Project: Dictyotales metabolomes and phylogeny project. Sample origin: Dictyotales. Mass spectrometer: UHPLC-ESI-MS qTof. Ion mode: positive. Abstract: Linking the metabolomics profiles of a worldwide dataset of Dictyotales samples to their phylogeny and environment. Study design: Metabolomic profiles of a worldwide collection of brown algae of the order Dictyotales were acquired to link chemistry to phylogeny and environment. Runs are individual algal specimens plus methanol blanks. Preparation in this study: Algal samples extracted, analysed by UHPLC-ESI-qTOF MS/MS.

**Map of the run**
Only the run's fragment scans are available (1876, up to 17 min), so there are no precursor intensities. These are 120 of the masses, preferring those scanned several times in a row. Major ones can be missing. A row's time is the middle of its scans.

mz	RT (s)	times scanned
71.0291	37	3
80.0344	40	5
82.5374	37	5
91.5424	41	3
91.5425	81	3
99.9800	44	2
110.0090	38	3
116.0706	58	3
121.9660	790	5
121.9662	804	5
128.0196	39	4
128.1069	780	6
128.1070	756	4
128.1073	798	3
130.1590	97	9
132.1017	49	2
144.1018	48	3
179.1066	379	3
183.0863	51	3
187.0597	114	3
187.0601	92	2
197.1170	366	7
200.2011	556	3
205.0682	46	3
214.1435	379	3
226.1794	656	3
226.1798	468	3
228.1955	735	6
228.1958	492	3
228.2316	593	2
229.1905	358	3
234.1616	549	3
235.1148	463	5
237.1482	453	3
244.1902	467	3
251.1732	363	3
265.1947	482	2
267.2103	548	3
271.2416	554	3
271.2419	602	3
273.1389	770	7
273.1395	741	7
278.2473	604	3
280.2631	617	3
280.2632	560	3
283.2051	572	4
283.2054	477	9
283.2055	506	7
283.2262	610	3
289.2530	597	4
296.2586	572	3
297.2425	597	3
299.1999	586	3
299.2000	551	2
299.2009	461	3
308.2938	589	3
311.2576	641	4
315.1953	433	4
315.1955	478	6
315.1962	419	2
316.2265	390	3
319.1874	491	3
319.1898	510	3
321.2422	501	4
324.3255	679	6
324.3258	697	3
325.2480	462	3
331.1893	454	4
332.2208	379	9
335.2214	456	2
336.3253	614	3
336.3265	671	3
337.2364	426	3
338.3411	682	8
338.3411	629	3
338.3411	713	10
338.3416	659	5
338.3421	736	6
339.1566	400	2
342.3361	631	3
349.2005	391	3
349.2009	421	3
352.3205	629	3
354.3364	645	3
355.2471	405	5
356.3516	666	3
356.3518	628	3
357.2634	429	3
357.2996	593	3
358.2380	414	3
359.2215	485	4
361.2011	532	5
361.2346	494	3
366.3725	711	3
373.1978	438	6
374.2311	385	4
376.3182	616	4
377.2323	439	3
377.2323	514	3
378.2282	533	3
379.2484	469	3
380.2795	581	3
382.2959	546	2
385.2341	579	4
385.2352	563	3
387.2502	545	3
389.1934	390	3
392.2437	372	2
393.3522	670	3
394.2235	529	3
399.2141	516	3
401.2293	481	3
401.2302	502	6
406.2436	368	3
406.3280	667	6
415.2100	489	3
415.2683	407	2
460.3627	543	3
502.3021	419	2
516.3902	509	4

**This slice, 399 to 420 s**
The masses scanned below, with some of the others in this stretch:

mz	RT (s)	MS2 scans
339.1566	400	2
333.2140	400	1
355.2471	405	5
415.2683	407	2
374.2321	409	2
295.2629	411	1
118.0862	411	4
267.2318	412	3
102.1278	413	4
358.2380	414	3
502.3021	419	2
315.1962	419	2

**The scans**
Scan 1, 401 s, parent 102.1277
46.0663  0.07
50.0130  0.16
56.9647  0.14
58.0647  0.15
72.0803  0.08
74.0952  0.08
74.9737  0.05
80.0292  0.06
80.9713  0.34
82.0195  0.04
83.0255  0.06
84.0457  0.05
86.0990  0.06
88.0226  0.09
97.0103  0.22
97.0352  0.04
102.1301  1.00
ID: Losses from the precursor: C4H8 to 46.0663. Fragments with one fitting formula: 72.0803 C4H10N+, 58.0647 C3H8N+. Formula: undetermined. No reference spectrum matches.

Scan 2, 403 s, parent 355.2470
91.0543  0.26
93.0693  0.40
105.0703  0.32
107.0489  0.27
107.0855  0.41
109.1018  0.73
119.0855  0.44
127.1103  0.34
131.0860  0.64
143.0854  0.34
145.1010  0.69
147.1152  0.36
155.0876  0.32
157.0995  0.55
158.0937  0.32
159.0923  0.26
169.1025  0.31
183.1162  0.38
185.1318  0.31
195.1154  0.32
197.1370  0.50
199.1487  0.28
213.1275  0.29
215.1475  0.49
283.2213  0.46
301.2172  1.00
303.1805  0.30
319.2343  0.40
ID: The ion is C20H35O5+.

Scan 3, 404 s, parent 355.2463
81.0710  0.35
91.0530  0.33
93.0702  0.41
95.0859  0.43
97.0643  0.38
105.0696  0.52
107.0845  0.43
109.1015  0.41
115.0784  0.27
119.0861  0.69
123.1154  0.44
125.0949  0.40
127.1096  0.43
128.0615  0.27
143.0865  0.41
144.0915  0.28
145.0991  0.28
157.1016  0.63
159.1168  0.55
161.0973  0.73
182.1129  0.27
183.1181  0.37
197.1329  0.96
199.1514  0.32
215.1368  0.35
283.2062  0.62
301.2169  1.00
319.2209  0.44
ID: The ion is C20H35O5+.

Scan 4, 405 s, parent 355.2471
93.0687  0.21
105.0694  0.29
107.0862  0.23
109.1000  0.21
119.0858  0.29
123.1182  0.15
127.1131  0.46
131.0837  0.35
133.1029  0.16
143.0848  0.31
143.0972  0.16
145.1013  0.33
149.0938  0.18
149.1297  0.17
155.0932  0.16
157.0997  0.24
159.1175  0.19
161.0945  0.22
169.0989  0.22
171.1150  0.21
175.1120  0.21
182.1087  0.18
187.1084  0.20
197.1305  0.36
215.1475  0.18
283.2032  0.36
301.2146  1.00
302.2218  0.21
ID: Ion C20H35O5+, likely [M+H]+ of C20H34O5; structure open.

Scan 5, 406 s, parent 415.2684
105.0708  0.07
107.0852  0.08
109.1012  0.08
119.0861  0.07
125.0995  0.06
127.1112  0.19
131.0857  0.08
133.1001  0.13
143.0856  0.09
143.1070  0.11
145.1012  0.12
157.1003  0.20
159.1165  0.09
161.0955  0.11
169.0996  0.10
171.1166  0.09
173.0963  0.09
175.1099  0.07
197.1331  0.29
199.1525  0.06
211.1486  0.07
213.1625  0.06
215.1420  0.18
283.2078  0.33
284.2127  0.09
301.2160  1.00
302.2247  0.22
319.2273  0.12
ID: Best ion formula, uncertain: C22H39O7+. Confidence 0.83.
Peak assignments:
- 105.0708 = C8H9+
- 107.0852 = C8H11+
- 109.1012 = C8H13+
- 119.0861 = C9H11+
- 127.1112 = C8H15O+
- 131.0857 = C10H11+
- 143.0856 = C11H11+
- 143.1070 = C8H15O2+
- 145.1012 = C11H13+
- 157.1003 = C12H13+
- 159.1165 = C12H15+
- 161.0955 = C11H13O+
- 171.1166 = C13H15+
- 173.0963 = C12H13O+
- 197.1331 = C15H17+
- 211.1486 = C16H19+
- 215.1420 = C15H19O+
- 301.2160 = C20H29O2+
- 302.2247 = C20H30O2+•
- 319.2273 = C20H31O3+

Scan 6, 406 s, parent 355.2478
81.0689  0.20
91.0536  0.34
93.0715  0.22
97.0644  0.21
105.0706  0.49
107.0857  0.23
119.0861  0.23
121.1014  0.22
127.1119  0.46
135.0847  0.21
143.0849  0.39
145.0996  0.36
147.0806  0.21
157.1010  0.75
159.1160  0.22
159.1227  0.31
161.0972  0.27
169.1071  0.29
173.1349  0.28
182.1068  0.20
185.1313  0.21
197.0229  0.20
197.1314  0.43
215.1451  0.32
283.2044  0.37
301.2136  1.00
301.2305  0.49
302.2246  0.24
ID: The ion is C20H35O5+.

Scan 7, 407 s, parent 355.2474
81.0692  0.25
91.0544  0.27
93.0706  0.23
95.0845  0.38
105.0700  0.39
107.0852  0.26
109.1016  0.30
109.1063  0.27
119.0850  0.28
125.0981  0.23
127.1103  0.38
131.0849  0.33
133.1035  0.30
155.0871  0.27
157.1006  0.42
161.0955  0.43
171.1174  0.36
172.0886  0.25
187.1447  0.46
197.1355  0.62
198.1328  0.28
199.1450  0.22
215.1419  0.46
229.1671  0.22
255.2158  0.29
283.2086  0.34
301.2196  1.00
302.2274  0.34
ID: The ion is C20H35O5+.

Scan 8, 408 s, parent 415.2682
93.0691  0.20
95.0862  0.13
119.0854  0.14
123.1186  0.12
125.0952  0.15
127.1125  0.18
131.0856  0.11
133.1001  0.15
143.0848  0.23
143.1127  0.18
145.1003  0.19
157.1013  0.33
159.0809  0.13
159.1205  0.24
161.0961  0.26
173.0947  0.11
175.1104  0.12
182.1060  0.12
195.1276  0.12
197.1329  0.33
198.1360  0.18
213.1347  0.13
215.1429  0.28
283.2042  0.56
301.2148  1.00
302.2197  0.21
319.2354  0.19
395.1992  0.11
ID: Best ion formula, uncertain: C22H39O7+. Confidence 0.80.
Peak assignments:
- 93.0691 = C7H9+
- 95.0862 = C7H11+
- 119.0854 = C9H11+
- 125.0952 = C8H13O+
- 127.1125 = C8H15O+
- 131.0856 = C10H11+
- 143.0848 = C11H11+
- 145.1003 = C11H13+
- 157.1013 = C12H13+
- 159.0809 = C11H11O+
- 161.0961 = C11H13O+
- 197.1329 = C15H17+
- 215.1429 = C15H19O+
- 283.2042 = C20H27O+
- 301.2148 = C20H29O2+

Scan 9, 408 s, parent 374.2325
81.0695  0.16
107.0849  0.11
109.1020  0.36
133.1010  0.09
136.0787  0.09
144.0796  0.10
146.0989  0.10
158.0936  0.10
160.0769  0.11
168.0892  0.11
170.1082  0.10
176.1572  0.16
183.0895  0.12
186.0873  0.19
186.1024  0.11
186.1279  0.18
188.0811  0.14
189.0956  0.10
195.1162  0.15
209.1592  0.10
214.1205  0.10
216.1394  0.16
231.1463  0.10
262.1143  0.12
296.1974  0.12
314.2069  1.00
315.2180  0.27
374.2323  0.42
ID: Best ion formula, uncertain: C22H32NO4+.

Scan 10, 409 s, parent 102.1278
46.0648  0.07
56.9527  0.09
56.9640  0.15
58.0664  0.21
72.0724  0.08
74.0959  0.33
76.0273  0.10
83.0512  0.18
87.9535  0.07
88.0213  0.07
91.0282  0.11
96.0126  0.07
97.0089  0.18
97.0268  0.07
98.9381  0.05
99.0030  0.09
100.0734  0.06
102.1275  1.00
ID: Ion C6H16N+, likely [M+H]+ of C6H15N; structure open.

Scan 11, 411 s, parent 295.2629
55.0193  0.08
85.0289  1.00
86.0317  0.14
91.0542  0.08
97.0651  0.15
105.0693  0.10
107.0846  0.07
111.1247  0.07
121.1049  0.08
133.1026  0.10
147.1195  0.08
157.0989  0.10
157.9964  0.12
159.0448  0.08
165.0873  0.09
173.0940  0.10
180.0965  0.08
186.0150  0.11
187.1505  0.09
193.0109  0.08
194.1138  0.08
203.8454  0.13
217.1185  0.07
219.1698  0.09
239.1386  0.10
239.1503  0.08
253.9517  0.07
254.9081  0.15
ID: The ion is C19H35O2+. Confidence 0.91.
Peak assignments:
- 85.0289 = C4H5O2+
- 91.0542 = C7H7+
- 97.0651 = C6H9O+ (loss of C13H26O)
- 105.0693 = C8H9+
- 107.0846 = C8H11+ (loss of C11H24O2)

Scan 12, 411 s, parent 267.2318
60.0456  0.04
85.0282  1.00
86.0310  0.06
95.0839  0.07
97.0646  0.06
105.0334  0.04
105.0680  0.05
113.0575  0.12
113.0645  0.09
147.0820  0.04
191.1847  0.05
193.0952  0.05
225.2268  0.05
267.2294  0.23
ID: Best ion formula, uncertain: C17H31O2+. Confidence 0.87.
Possible structures for C17H30O2 [M+H]+ (probability):
- Hydroprene, CCOC(=O)C=C(C)C=CCC(C)CCCC(C)C: 0.46
- other: 0.54
Peak assignments:
- 85.0282 = C4H5O2+ (loss of C13H26)
- 97.0646 = C6H9O+ (loss of C11H22O)
- 267.2294 = C17H31O2+ (precursor)

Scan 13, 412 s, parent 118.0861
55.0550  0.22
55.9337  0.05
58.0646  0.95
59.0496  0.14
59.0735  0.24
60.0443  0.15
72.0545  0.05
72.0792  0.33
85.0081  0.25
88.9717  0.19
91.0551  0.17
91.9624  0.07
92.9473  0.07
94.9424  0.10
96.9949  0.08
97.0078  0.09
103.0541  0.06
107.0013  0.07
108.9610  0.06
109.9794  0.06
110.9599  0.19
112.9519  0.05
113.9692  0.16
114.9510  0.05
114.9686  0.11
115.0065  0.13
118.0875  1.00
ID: The ion is C5H12NO2+. Confidence 1.00. Class: Carboxylic acids and derivatives.
Peak assignments:
- 55.0550 = C4H7+ (loss of CH5NO2)
- 58.0646 = C3H8N+ (loss of C2H4O2)
- 59.0496 = C3H7O+ (loss of C2H5NO)
- 60.0443 = C2H6NO+ (loss of C3H6O)
- 118.0875 = C5H12NO2+ (precursor)

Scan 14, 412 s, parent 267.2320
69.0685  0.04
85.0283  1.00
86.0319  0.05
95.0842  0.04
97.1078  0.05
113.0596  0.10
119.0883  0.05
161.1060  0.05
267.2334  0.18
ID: Best ion formula, uncertain: C17H31O2+. This scan alone may not settle the call. Confidence 0.85.
Possible structures for C17H30O2 [M+H]+ (probability):
- Hydroprene, CCOC(=O)C=C(C)C=CCC(C)CCCC(C)C: 0.33
- other: 0.67
Peak assignments:
- 85.0283 = C4H5O2+ (loss of C13H26)
- 113.0596 = C6H9O2+ (loss of C11H22)
- 267.2334 = C17H31O2+ (precursor)

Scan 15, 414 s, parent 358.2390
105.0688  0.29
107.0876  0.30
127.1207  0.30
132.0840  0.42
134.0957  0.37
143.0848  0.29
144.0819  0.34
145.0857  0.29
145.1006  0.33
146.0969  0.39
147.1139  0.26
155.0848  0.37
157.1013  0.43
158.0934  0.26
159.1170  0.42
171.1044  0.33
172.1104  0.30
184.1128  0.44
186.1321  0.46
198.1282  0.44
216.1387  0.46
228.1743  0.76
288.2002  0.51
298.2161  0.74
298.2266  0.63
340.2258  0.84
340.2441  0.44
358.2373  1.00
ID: Candidate ion formulas, none certain: C22H32NO3+ 0.73. The first would be C22H31NO3 as [M+H]+. If C22H32NO3+: assigned product ions: 340.2258 C22H30NO2+, 298.2161 C20H28NO+, 228.1743 C16H22N+, 216.1387 C14H18NO+, 198.1282 C14H16N+, 184.1128 C13H14N+, 159.1170 C12H15+, 157.1013 C12H13+, 155.0848 C12H11+, 146.0969 C10H12N+, 145.1006 C11H13+, 145.0857 C7H13O3+, 143.0848 C11H11+, 134.0957 C9H12N+. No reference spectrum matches.

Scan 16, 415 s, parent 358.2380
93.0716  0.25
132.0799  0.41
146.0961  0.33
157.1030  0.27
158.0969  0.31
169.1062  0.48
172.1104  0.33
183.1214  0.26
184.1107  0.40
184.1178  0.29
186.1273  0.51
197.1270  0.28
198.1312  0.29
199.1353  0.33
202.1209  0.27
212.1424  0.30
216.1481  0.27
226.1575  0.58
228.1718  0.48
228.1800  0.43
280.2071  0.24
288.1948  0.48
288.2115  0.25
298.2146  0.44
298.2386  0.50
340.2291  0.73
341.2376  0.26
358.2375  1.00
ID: Best ion formula, uncertain: C22H32NO3+. This scan alone may not settle the call.

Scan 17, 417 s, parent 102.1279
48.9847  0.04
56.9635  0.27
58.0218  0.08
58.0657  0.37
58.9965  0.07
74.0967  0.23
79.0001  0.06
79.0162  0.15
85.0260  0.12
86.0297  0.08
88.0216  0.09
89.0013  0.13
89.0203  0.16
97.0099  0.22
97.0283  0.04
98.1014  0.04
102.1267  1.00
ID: Ion C6H16N+, likely [M+H]+ of C6H15N; structure open.

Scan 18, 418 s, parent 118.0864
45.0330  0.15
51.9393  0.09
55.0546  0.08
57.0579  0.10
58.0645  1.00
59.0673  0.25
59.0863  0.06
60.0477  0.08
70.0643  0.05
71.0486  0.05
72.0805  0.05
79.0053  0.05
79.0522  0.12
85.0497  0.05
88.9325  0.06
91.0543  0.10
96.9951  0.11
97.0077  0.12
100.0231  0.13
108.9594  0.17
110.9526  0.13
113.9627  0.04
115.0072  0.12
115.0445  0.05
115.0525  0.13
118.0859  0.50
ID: The ion is C5H12NO2+.

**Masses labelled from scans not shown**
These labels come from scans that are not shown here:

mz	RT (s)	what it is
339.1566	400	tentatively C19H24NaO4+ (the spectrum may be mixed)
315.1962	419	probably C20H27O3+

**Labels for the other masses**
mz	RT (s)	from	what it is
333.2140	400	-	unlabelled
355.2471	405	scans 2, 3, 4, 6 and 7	probably C20H34O5 [M+H]+
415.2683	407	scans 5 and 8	tentatively C22H39O7+
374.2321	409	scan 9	tentatively C22H32NO4+
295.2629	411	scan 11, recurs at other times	C19H35O2+ (perhaps background, or a peak's tail)
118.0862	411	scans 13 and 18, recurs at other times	C5H12NO2+ (perhaps background, or a peak's tail)
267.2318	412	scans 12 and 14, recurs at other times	tentatively C17H31O2+ (perhaps background, or a peak's tail)
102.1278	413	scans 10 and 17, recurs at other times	probably C6H15N [M+H]+ (perhaps background, or a peak's tail)
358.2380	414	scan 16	tentatively C22H32NO3+
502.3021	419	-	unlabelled